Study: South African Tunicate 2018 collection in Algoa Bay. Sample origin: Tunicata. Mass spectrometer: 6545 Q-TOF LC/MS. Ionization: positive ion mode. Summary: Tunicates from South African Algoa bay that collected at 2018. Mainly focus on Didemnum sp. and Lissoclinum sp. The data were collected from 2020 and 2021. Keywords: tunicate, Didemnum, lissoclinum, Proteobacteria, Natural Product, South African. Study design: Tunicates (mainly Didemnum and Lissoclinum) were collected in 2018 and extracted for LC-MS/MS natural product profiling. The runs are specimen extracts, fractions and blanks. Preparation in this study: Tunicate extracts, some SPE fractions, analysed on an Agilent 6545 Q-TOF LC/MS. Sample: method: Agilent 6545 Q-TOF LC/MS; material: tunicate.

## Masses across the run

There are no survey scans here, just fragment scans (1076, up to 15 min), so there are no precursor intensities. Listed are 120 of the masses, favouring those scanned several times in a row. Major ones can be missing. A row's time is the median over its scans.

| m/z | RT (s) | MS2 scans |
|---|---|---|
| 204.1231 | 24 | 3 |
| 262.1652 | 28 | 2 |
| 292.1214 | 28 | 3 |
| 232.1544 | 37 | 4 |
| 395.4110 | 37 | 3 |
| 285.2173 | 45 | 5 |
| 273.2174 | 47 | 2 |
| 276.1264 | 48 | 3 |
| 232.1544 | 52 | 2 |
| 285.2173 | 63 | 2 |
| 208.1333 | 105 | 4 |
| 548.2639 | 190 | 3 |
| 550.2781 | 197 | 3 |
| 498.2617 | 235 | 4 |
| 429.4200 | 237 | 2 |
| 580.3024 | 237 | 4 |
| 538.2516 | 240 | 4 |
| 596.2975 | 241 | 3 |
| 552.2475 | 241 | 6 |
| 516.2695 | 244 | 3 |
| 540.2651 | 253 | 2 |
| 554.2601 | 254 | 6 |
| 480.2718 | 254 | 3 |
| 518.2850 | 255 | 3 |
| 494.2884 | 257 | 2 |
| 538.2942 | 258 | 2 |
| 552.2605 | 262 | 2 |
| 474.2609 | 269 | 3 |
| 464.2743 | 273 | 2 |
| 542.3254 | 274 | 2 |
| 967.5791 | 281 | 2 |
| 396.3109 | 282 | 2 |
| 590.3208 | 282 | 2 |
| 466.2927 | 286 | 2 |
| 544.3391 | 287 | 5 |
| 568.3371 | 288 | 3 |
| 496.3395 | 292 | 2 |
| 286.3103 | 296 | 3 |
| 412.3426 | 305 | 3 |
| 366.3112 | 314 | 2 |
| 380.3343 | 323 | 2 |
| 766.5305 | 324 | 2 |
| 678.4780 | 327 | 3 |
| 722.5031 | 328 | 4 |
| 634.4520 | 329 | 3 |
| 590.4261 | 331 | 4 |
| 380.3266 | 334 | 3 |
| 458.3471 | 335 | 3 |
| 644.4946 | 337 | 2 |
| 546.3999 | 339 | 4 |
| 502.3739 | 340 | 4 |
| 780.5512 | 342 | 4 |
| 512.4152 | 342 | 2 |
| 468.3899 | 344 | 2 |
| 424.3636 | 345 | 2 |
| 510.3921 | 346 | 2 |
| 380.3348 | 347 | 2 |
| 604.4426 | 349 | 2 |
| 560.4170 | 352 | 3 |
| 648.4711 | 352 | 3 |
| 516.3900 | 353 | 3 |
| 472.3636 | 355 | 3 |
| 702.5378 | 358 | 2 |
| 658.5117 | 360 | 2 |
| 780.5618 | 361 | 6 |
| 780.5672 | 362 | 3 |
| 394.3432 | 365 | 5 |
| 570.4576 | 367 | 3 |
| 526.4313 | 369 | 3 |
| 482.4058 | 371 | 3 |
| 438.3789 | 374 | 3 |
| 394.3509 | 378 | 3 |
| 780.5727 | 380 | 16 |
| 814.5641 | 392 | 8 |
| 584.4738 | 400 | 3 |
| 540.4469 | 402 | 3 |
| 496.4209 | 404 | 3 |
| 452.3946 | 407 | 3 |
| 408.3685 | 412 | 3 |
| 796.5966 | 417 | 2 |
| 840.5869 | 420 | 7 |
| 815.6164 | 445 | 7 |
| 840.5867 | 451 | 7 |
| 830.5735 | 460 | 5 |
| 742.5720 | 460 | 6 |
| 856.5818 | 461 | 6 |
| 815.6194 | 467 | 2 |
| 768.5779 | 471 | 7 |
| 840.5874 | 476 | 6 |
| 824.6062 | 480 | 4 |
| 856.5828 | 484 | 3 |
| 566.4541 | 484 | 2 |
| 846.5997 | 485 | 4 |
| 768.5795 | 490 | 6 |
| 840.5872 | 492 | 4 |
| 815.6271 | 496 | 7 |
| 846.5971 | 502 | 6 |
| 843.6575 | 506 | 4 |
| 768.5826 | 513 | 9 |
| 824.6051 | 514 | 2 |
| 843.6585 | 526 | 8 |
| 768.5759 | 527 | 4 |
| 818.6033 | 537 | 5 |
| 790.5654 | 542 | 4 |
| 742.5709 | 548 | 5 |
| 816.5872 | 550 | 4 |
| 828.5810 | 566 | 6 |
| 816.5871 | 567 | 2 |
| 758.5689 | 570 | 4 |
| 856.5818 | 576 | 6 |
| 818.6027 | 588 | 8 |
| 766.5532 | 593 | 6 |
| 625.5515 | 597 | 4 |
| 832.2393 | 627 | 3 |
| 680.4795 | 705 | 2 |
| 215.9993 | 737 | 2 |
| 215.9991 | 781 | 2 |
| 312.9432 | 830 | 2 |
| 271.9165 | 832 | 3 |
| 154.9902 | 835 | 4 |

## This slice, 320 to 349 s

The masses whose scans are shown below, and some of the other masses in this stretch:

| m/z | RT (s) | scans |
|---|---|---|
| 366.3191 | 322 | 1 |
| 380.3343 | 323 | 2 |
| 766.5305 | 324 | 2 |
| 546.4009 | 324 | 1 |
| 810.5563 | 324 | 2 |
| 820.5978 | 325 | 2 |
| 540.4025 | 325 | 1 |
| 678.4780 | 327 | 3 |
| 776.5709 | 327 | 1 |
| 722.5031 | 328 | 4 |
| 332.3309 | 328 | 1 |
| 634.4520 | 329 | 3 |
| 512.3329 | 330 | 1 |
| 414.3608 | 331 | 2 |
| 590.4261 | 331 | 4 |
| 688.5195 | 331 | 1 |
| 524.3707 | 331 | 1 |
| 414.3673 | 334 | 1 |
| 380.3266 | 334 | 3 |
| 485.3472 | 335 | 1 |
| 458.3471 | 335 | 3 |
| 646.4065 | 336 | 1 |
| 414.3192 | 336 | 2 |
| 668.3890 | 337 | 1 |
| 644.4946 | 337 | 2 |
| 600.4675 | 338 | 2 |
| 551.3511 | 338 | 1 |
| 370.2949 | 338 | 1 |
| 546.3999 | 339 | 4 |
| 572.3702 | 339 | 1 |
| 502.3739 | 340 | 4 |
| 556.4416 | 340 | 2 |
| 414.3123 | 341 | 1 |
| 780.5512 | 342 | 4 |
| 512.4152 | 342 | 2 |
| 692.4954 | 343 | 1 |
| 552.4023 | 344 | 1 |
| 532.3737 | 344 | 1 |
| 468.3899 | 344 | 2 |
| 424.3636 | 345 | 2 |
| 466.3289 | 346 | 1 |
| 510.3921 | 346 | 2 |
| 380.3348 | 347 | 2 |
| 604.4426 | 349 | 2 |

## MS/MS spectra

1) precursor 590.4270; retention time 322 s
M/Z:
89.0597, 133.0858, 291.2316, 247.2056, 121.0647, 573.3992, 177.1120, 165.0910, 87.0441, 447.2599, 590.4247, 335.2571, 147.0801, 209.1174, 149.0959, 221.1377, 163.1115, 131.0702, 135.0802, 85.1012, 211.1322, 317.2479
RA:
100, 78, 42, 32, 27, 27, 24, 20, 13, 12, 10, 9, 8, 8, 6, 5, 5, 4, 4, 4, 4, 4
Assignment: Tentatively CCCCCCCCCc1ccc(OCCOCCOCCOCCOCCOCCOCCOCCO)cc1 or a related isomer (C31H56O9, [M+NH4]+). Estimated probability 0.52. Class: Phenol ethers.
Ranked candidates for C31H56O9 [M+NH4]+: CCCCCCCCCc1ccc(OCCOCCOCCOCCOCCOCCOCCOCCO)cc1 0.30; CCCCCCC(C)(C)c1ccc(OCCOCCOCCOCCOCCOCCOCCOCCO)cc1 0.20; none of these 0.50
Fragment ions: 85.1012 C6H13+; 87.0441 C4H7O2+; 121.0647 C8H9O+; 131.0702 C6H11O3+; 135.0802 C9H11O+; 147.0801 C10H11O+; 149.0959 C10H13O+; 163.1115 C11H15O+; 165.0910 C10H13O2+; 209.1174 C12H17O3+; 247.2056 C17H27O+; 291.2316 C19H31O2+; 447.2599 C22H39O9+; 573.3992 C31H57O9+ loss of NH3; 590.4247 C31H60NO9+ (precursor)

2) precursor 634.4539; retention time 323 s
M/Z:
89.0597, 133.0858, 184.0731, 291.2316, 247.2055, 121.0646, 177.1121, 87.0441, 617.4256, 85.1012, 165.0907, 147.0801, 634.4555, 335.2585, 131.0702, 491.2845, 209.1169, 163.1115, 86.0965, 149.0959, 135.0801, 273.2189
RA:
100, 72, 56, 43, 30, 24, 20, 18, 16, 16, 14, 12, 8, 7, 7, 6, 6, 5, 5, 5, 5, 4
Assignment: Neutral losses: NH3 to 617.4256. By mass alone: 89.0597 C4H9O2+, 87.0441 C4H7O2+, 86.0965 C5H12N+, 85.1012 C6H13+.

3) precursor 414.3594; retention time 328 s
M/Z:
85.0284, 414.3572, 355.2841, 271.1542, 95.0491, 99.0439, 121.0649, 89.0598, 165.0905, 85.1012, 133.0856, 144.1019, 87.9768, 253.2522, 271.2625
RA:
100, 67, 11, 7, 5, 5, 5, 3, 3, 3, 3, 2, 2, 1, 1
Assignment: [M+H]+ of CAR 17:0, C24H47NO4 (rule-based lipid annotation).
Fragment ions: 85.0284 C4H5O2+; 95.0491 C6H7O+; 99.0439 C5H7O2+; 121.0649 C8H9O+; 355.2841 C21H39O4+ loss of C3H9N; 414.3572 C24H48NO4+ (precursor)

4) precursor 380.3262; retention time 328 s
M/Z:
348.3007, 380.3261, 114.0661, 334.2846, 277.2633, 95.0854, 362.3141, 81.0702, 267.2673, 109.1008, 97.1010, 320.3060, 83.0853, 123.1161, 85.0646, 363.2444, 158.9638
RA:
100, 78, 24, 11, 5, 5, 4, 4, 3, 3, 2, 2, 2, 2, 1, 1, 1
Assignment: Ion formula C22H42N3O2+; adduct and structure open. Estimated probability 0.96.
Fragment ions: 81.0702 C6H9+; 95.0854 C7H11+; 114.0661 C4H8N3O+; 277.2633 C18H33N2+; 334.2846 C20H36N3O+ loss of C2H6O; 348.3007 C21H38N3O+ loss of CH4O; 380.3261 C22H42N3O2+ (precursor)

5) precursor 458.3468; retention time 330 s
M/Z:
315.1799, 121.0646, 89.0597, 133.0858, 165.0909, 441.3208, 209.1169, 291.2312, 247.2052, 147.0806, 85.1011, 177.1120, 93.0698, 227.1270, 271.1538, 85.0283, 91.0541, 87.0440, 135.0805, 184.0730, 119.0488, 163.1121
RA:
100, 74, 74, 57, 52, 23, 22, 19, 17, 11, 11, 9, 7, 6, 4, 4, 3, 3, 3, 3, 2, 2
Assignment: Ion C25H48NO6+, likely [M+NH4]+ of C25H44O6; structure open. Estimated probability 1.00. Class: Benzene and substituted derivatives.
Ranked candidates for C25H44O6 [M+NH4]+: CCCCCCC(C)(C)c1ccc(OCCOCCOCCOCCOCCO)cc1 0.28; CCCCCCCCCc1ccc(OCCOCCOCCOCCOCCO)cc1 0.14; none of these 0.58
Fragment ions: 85.1011 C6H13+; 93.0698 C7H9+; 121.0646 C8H9O+; 147.0806 C10H11O+; 165.0909 C10H13O2+; 209.1169 C12H17O3+; 227.1270 C12H19O4+; 247.2052 C17H27O+; 315.1799 C16H27O6+; 441.3208 C25H45O6+ loss of NH3

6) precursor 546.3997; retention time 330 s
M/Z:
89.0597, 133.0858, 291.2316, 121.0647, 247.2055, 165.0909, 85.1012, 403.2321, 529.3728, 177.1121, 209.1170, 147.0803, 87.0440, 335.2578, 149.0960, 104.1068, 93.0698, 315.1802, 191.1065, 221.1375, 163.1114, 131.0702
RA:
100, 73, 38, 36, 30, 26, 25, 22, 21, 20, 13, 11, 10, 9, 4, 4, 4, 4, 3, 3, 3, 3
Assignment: Tentatively CCCCCCCCCc1ccc(OCCOCCOCCOCCOCCOCCOCCO)cc1 or a related isomer (C29H52O8, [M+NH4]+). Estimated probability 0.52.
Ranked candidates for C29H52O8 [M+NH4]+: CCCCCCCCCc1ccc(OCCOCCOCCOCCOCCOCCOCCO)cc1 0.22; CCCCCCC(C)(C)c1ccc(OCCOCCOCCOCCOCCOCCOCCO)cc1 0.18; none of these 0.60
Fragment ions: 85.1012 C6H13+; 87.0440 C4H7O2+; 121.0647 C8H9O+; 147.0803 C10H11O+; 149.0960 C10H13O+; 165.0909 C10H13O2+; 209.1170 C12H17O3+; 247.2055 C17H27O+; 291.2316 C19H31O2+; 403.2321 C20H35O8+; 529.3728 C29H53O8+ loss of NH3

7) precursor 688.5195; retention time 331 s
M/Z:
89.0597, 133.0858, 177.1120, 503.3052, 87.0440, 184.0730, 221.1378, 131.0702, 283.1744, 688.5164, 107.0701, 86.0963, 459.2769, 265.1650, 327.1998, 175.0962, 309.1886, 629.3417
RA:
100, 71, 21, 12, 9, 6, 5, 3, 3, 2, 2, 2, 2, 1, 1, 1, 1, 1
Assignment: Level 3: related to the [M+NH4]+ ion of Polidocanol, CCCCCCCCCCCCOCCOCCOCCOCCOCCOCCOCCOCCOCCO, with +C4H8O2 (+88.0524 Da). Formula C34H70O12, [M+NH4]+. The scaffold is a hypothesis.
Fragment ions: 87.0440 C4H7O2+; 89.0597 C4H9O2+; 107.0701 C4H11O3+; 131.0702 C6H11O3+; 133.0858 C6H13O3+; 175.0962 C8H15O4+; 177.1120 C8H17O4+; 221.1378 C10H21O5+; 265.1650 C12H25O6+; 283.1744 C12H27O7+; 327.1998 C14H31O8+; 503.3052 C22H47O12+; 688.5164 C34H74NO12+ (precursor)

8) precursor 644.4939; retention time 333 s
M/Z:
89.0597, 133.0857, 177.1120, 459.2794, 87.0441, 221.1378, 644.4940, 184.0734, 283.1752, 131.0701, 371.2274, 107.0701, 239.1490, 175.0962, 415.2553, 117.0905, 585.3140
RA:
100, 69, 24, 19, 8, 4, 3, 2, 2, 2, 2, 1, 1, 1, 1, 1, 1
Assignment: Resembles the [M+NH4]+ spectrum of Polidocanol (CCCCCCCCCCCCOCCOCCOCCOCCOCCOCCOCCOCCOCCO, m/z 600.4681); the precursor differs by +C2H4O. Formula C32H66O11, [M+NH4]+. The formula is firmer than the structure.
Fragment ions: 87.0441 C4H7O2+; 89.0597 C4H9O2+; 107.0701 C4H11O3+; 117.0905 C6H13O2+; 131.0701 C6H11O3+; 133.0857 C6H13O3+; 175.0962 C8H15O4+; 177.1120 C8H17O4+; 221.1378 C10H21O5+; 239.1490 C10H23O6+; 283.1752 C12H27O7+; 371.2274 C16H35O9+; 415.2553 C18H39O10+; 459.2794 C20H43O11+; 644.4940 C32H70NO11+ (precursor)

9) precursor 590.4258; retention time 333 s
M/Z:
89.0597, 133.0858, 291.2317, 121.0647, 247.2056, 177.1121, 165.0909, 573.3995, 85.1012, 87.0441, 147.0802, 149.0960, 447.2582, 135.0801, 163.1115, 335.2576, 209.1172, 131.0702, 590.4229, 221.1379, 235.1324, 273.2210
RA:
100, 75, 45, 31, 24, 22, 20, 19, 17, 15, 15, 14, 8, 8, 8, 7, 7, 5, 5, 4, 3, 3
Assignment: Tentatively CCCCCCCCCc1ccc(OCCOCCOCCOCCOCCOCCOCCOCCO)cc1 or a related isomer (C31H56O9, [M+NH4]+). Estimated probability 0.52. Class: Phenol ethers.
Ranked candidates for C31H56O9 [M+NH4]+: CCCCCCCCCc1ccc(OCCOCCOCCOCCOCCOCCOCCOCCO)cc1 0.30; CCCCCCC(C)(C)c1ccc(OCCOCCOCCOCCOCCOCCOCCOCCO)cc1 0.20; none of these 0.50
Fragment ions: 85.1012 C6H13+; 87.0441 C4H7O2+; 121.0647 C8H9O+; 131.0702 C6H11O3+; 135.0801 C9H11O+; 147.0802 C10H11O+; 149.0960 C10H13O+; 163.1115 C11H15O+; 165.0909 C10H13O2+; 209.1172 C12H17O3+; 247.2056 C17H27O+; 291.2317 C19H31O2+; 447.2582 C22H39O9+; 573.3995 C31H57O9+ loss of NH3; 590.4229 C31H60NO9+ (precursor)

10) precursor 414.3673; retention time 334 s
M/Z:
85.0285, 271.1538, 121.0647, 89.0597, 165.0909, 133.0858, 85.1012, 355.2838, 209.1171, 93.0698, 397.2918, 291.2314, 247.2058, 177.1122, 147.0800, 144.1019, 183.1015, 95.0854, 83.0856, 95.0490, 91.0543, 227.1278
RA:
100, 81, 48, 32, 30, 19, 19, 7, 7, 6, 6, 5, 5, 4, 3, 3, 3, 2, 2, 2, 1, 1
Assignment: By mass alone: 93.0698 C7H9+, 89.0597 C4H9O2+, 85.1012 C6H13+, 85.0285 C4H5O2+.

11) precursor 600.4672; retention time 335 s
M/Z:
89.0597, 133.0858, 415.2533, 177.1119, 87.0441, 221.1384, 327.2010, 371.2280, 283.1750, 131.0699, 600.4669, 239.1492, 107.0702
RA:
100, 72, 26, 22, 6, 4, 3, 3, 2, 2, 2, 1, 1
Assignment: Likely Polidocanol, CCCCCCCCCCCCOCCOCCOCCOCCOCCOCCOCCOCCOCCO or a close isomer (C30H62O10, [M+NH4]+). Estimated probability 0.86. Class: Organooxygen compounds.
Fragment ions: 87.0441 C4H7O2+; 89.0597 C4H9O2+; 133.0858 C6H13O3+; 177.1119 C8H17O4+; 415.2533 C18H39O10+; 600.4669 C30H66NO10+ (precursor)

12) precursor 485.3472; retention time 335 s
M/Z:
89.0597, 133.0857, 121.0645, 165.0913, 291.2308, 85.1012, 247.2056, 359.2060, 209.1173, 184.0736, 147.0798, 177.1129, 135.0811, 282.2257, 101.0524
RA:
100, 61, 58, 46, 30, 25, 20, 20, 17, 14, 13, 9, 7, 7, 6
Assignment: Tentatively CCCCCCCCCc1ccc(OCCOCCOCCOCCOCCOCCO)cc1 or a related isomer (C27H48O7, [M+H]+). Estimated probability 0.51.
Ranked candidates for C27H48O7 [M+H]+: CCCCCCCCCc1ccc(OCCOCCOCCOCCOCCOCCO)cc1 0.12; CCCCCCC(C)(C)c1ccc(OCCOCCOCCOCCOCCOCCO)cc1 0.12; none of these 0.76
Fragment ions: 85.1012 C6H13+; 121.0645 C8H9O+; 135.0811 C9H11O+; 147.0798 C10H11O+; 165.0913 C10H13O2+; 209.1173 C12H17O3+; 247.2056 C17H27O+; 291.2308 C19H31O2+; 359.2060 C18H31O7+

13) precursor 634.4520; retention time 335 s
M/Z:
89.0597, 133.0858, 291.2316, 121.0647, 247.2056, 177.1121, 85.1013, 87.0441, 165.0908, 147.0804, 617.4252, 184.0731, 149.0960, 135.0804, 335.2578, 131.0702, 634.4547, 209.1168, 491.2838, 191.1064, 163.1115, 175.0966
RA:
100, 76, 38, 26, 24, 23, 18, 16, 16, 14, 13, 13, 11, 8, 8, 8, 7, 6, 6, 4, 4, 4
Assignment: Putatively Nonoxynol-9 (C33H60O10, [M+NH4]+): CCCCCCCCCc1ccc(OCCOCCOCCOCCOCCOCCOCCOCCOCCO)cc1.
Fragment ions: 85.1013 C6H13+ from *CCCCCC; 87.0441 C4H7O2+; 89.0597 C4H9O2+ from *CCOCCO; 121.0647 C8H9O+; 131.0702 C6H11O3+; 133.0858 C6H13O3+ from *CCOCCOCCO; 135.0804 C9H11O+; 147.0804 C10H11O+; 149.0960 C10H13O+; 163.1115 C11H15O+; 165.0908 C10H13O2+; 175.0966 C8H15O4+; 177.1121 C8H17O4+ from *CCOCCOCCOCCO; 191.1064 C12H15O2+; 209.1168 C12H17O3+; 247.2056 C17H27O+ from *CCOc1ccc(CCCCCCCCC)cc1; 291.2316 C19H31O2+ from *CCOCCOc1ccc(CCCCCCCCC)cc1; 335.2578 C21H35O3+ from *CCOCCOCCOc1ccc(CCCCCCCCC)cc1; 491.2838 C24H43O10+ from *c1ccc(OCCOCCOCCOCCOCCOCCOCCOCCOCCO)cc1; 617.4252 C33H61O10+ loss of NH3; 634.4547 C33H64NO10+ (precursor)

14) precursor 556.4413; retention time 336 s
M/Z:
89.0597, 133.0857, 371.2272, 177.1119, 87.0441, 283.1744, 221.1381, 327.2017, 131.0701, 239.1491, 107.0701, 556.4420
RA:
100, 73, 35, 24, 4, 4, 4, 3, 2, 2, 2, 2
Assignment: Likely Octaethylene glycol monododecyl ether, CCCCCCCCCCCCOCCOCCOCCOCCOCCOCCOCCOCCO or a close isomer (C28H58O9, [M+NH4]+). Estimated probability 0.75. Class: Organooxygen compounds.
Fragment ions: 89.0597 C4H9O2+; 133.0857 C6H13O3+; 177.1119 C8H17O4+; 371.2272 C16H35O9+; 556.4420 C28H62NO9+ (precursor)

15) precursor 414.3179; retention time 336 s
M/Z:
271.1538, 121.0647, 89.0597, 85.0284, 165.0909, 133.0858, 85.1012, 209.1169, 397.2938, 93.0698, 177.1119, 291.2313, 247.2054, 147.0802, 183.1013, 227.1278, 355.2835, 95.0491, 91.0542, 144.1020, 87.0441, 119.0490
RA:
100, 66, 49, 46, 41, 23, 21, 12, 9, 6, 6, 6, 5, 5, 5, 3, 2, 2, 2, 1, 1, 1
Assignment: By mass alone: 93.0698 C7H9+, 89.0597 C4H9O2+, 85.1012 C6H13+, 85.0284 C4H5O2+.

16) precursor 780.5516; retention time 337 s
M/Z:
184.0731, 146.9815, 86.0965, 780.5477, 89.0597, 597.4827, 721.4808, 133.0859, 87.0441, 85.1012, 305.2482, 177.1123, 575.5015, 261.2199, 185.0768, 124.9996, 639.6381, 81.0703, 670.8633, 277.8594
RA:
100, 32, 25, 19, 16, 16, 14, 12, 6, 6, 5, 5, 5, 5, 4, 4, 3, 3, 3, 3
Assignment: Likely the lipid PC 36:5 (C44H78NO8P, [M+H]+). Estimated probability 0.79.
Fragment ions: 85.1012 C6H13+; 86.0965 C5H12N+; 87.0441 C4H7O2+; 261.2199 C18H29O+; 305.2482 C20H33O2+; 575.5015 C37H67O4+; 597.4827 C32H70O7P+; 721.4808 C41H70O8P+ loss of C3H9N; 780.5477 C44H79NO8P+ (precursor)

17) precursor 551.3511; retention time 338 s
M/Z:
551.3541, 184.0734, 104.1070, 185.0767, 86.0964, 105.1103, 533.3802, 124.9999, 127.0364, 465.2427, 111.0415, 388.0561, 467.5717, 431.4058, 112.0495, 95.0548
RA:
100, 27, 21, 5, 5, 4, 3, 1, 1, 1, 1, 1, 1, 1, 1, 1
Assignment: By mass alone: 104.1070 C5H14NO+, 86.0964 C5H12N+.

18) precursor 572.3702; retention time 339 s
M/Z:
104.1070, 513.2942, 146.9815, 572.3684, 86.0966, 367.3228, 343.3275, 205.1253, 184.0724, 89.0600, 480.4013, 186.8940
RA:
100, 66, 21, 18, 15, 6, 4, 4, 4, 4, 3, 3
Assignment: Ion C28H56NNaO7P+, likely [M+Na]+ of C28H56NO7P; structure open. Estimated probability 0.98. Class: Glycerophospholipids.
Fragment ions: 86.0966 C5H12N+; 104.1070 C5H14NO+; 146.9815 C2H5NaO4P+; 513.2942 C25H47NaO7P+ loss of C3H9N; 572.3684 C28H56NNaO7P+ (precursor)

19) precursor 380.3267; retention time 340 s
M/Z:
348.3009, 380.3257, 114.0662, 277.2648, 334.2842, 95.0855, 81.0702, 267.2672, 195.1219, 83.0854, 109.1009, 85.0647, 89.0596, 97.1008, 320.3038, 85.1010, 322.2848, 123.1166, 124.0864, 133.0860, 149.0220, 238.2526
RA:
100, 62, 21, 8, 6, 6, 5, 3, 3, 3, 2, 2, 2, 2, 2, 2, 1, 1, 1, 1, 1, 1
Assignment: Ion formula C22H42N3O2+; adduct and structure open. Estimated probability 0.96.
Fragment ions: 81.0702 C6H9+; 95.0855 C7H11+; 114.0662 C4H8N3O+; 277.2648 C18H33N2+; 334.2842 C20H36N3O+ loss of C2H6O; 348.3009 C21H38N3O+ loss of CH4O; 380.3257 C22H42N3O2+ (precursor)

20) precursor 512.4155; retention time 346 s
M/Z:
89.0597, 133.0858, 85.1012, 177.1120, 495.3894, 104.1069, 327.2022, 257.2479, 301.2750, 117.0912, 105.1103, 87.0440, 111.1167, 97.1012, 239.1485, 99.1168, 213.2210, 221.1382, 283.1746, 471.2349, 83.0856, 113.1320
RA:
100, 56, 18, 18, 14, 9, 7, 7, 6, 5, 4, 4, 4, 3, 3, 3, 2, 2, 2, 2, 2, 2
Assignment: Ion formula C26H58NO8+; adduct and structure open. Estimated probability 0.99. Class: Organooxygen compounds.
Fragment ions: 85.1012 C6H13+; 89.0597 C4H9O2+; 117.0912 C6H13O2+; 133.0858 C6H13O3+; 177.1120 C8H17O4+; 257.2479 C16H33O2+; 327.2022 C14H31O8+; 495.3894 C26H55O8+ loss of NH3

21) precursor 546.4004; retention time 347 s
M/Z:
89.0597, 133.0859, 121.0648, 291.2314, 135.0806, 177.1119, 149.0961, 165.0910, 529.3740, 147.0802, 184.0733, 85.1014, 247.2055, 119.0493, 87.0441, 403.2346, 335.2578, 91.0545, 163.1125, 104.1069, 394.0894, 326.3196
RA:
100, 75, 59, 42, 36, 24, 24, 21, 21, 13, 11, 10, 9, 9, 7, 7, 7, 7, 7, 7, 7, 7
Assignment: Ion formula C29H56NO8+; adduct and structure open. Estimated probability 1.00.
Fragment ions: 85.1014 C6H13+; 87.0441 C4H7O2+; 91.0545 C7H7+; 119.0493 C8H7O+; 121.0648 C8H9O+; 135.0806 C9H11O+; 147.0802 C10H11O+; 149.0961 C10H13O+; 163.1125 C11H15O+; 165.0910 C10H13O2+; 247.2055 C17H27O+; 291.2314 C19H31O2+; 403.2346 C20H35O8+; 529.3740 C29H53O8+ loss of NH3

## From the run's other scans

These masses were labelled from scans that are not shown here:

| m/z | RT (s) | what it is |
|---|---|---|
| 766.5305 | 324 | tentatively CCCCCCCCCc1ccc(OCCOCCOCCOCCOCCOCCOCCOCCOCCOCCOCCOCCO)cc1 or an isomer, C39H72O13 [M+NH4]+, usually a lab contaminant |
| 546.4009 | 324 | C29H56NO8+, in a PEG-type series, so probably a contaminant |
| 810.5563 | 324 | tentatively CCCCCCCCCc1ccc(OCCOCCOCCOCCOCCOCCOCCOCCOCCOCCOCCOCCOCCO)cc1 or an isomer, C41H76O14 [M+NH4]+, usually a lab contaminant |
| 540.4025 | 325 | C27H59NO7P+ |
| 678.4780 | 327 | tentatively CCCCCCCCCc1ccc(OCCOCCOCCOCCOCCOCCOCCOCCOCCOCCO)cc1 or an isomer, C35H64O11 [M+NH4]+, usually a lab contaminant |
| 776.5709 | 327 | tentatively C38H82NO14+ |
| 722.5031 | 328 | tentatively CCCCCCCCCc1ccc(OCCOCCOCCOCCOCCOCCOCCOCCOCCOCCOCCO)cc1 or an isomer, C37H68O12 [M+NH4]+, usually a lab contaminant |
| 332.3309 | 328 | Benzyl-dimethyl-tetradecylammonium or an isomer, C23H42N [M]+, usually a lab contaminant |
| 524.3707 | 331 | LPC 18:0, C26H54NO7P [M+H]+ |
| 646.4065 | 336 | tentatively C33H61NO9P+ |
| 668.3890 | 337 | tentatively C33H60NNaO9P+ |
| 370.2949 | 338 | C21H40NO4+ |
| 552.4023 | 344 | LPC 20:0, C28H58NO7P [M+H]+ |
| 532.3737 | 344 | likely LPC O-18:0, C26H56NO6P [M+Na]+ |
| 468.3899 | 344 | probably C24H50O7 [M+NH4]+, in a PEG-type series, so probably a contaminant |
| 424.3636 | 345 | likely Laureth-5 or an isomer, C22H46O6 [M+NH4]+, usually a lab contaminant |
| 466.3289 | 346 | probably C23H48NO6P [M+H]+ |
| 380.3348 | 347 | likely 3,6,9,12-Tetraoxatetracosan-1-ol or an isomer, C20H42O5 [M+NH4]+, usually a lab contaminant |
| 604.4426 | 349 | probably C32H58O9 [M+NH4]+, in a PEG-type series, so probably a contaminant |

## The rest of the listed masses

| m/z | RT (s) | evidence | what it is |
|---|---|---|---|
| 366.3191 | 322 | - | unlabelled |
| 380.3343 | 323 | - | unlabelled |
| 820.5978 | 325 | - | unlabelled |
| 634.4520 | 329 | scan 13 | putatively Nonoxynol-9, C33H60O10 [M+NH4]+, usually a lab contaminant |
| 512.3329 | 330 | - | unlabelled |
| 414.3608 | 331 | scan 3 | CAR 17:0, C24H47NO4 [M+H]+ |
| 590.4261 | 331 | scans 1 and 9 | tentatively CCCCCCCCCc1ccc(OCCOCCOCCOCCOCCOCCOCCOCCO)cc1 or an isomer, C31H56O9 [M+NH4]+, usually a lab contaminant |
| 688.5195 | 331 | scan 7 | probably C34H70O12 [M+NH4]+, in a PEG-type series, so probably a contaminant |
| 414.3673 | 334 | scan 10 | unlabelled |
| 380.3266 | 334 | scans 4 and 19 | C22H42N3O2+ |
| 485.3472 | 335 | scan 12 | tentatively CCCCCCCCCc1ccc(OCCOCCOCCOCCOCCOCCO)cc1 or an isomer, C27H48O7 [M+H]+, usually a lab contaminant |
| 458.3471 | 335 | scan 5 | probably C25H44O6 [M+NH4]+, in a PEG-type series, so probably a contaminant |
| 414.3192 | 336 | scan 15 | unlabelled |
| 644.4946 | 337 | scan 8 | probably C32H66O11 [M+NH4]+, in a PEG-type series, so probably a contaminant |
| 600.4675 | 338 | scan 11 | likely Polidocanol or an isomer, C30H62O10 [M+NH4]+, usually a lab contaminant |
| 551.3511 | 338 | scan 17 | unlabelled |
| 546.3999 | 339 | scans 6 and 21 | tentatively CCCCCCCCCc1ccc(OCCOCCOCCOCCOCCOCCOCCO)cc1 or an isomer, C29H52O8 [M+NH4]+, usually a lab contaminant |
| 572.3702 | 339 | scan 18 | probably C28H56NO7P [M+Na]+ |
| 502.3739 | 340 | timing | probably [M+NH4]+ of the molecule that gives 485.3472 (tentatively CCCCCCCCCc1ccc(OCCOCCOCCOCCOCCOCCO)cc1 or an isomer), usually a lab contaminant |
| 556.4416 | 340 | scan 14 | likely Octaethylene glycol monododecyl ether or an isomer, C28H58O9 [M+NH4]+, usually a lab contaminant |
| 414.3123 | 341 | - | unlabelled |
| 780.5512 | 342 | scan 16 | likely PC 36:5, C44H78NO8P [M+H]+ |
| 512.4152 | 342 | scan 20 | C26H58NO8+, in a PEG-type series, so probably a contaminant |
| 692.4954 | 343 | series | likely a PEG-type polymer or detergent, in a series 44.026 Da apart in neutral mass |
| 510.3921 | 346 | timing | probably [M+H]+ of the molecule that gives 532.3737 (likely LPC O-18:0) |

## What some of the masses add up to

- At 335 s, 2 masses probably come from one molecule, tentatively CCCCCCCCCc1ccc(OCCOCCOCCOCCOCCOCCO)cc1 or an isomer (C27H48O7), usually a lab contaminant: 485.3472 [M+H]+ and 502.3739 [M+NH4]+.
- At 344 s, 2 masses probably come from one molecule, likely LPC O-18:0 (C26H56NO6P): 532.3737 [M+Na]+ and 510.3921 [M+H]+.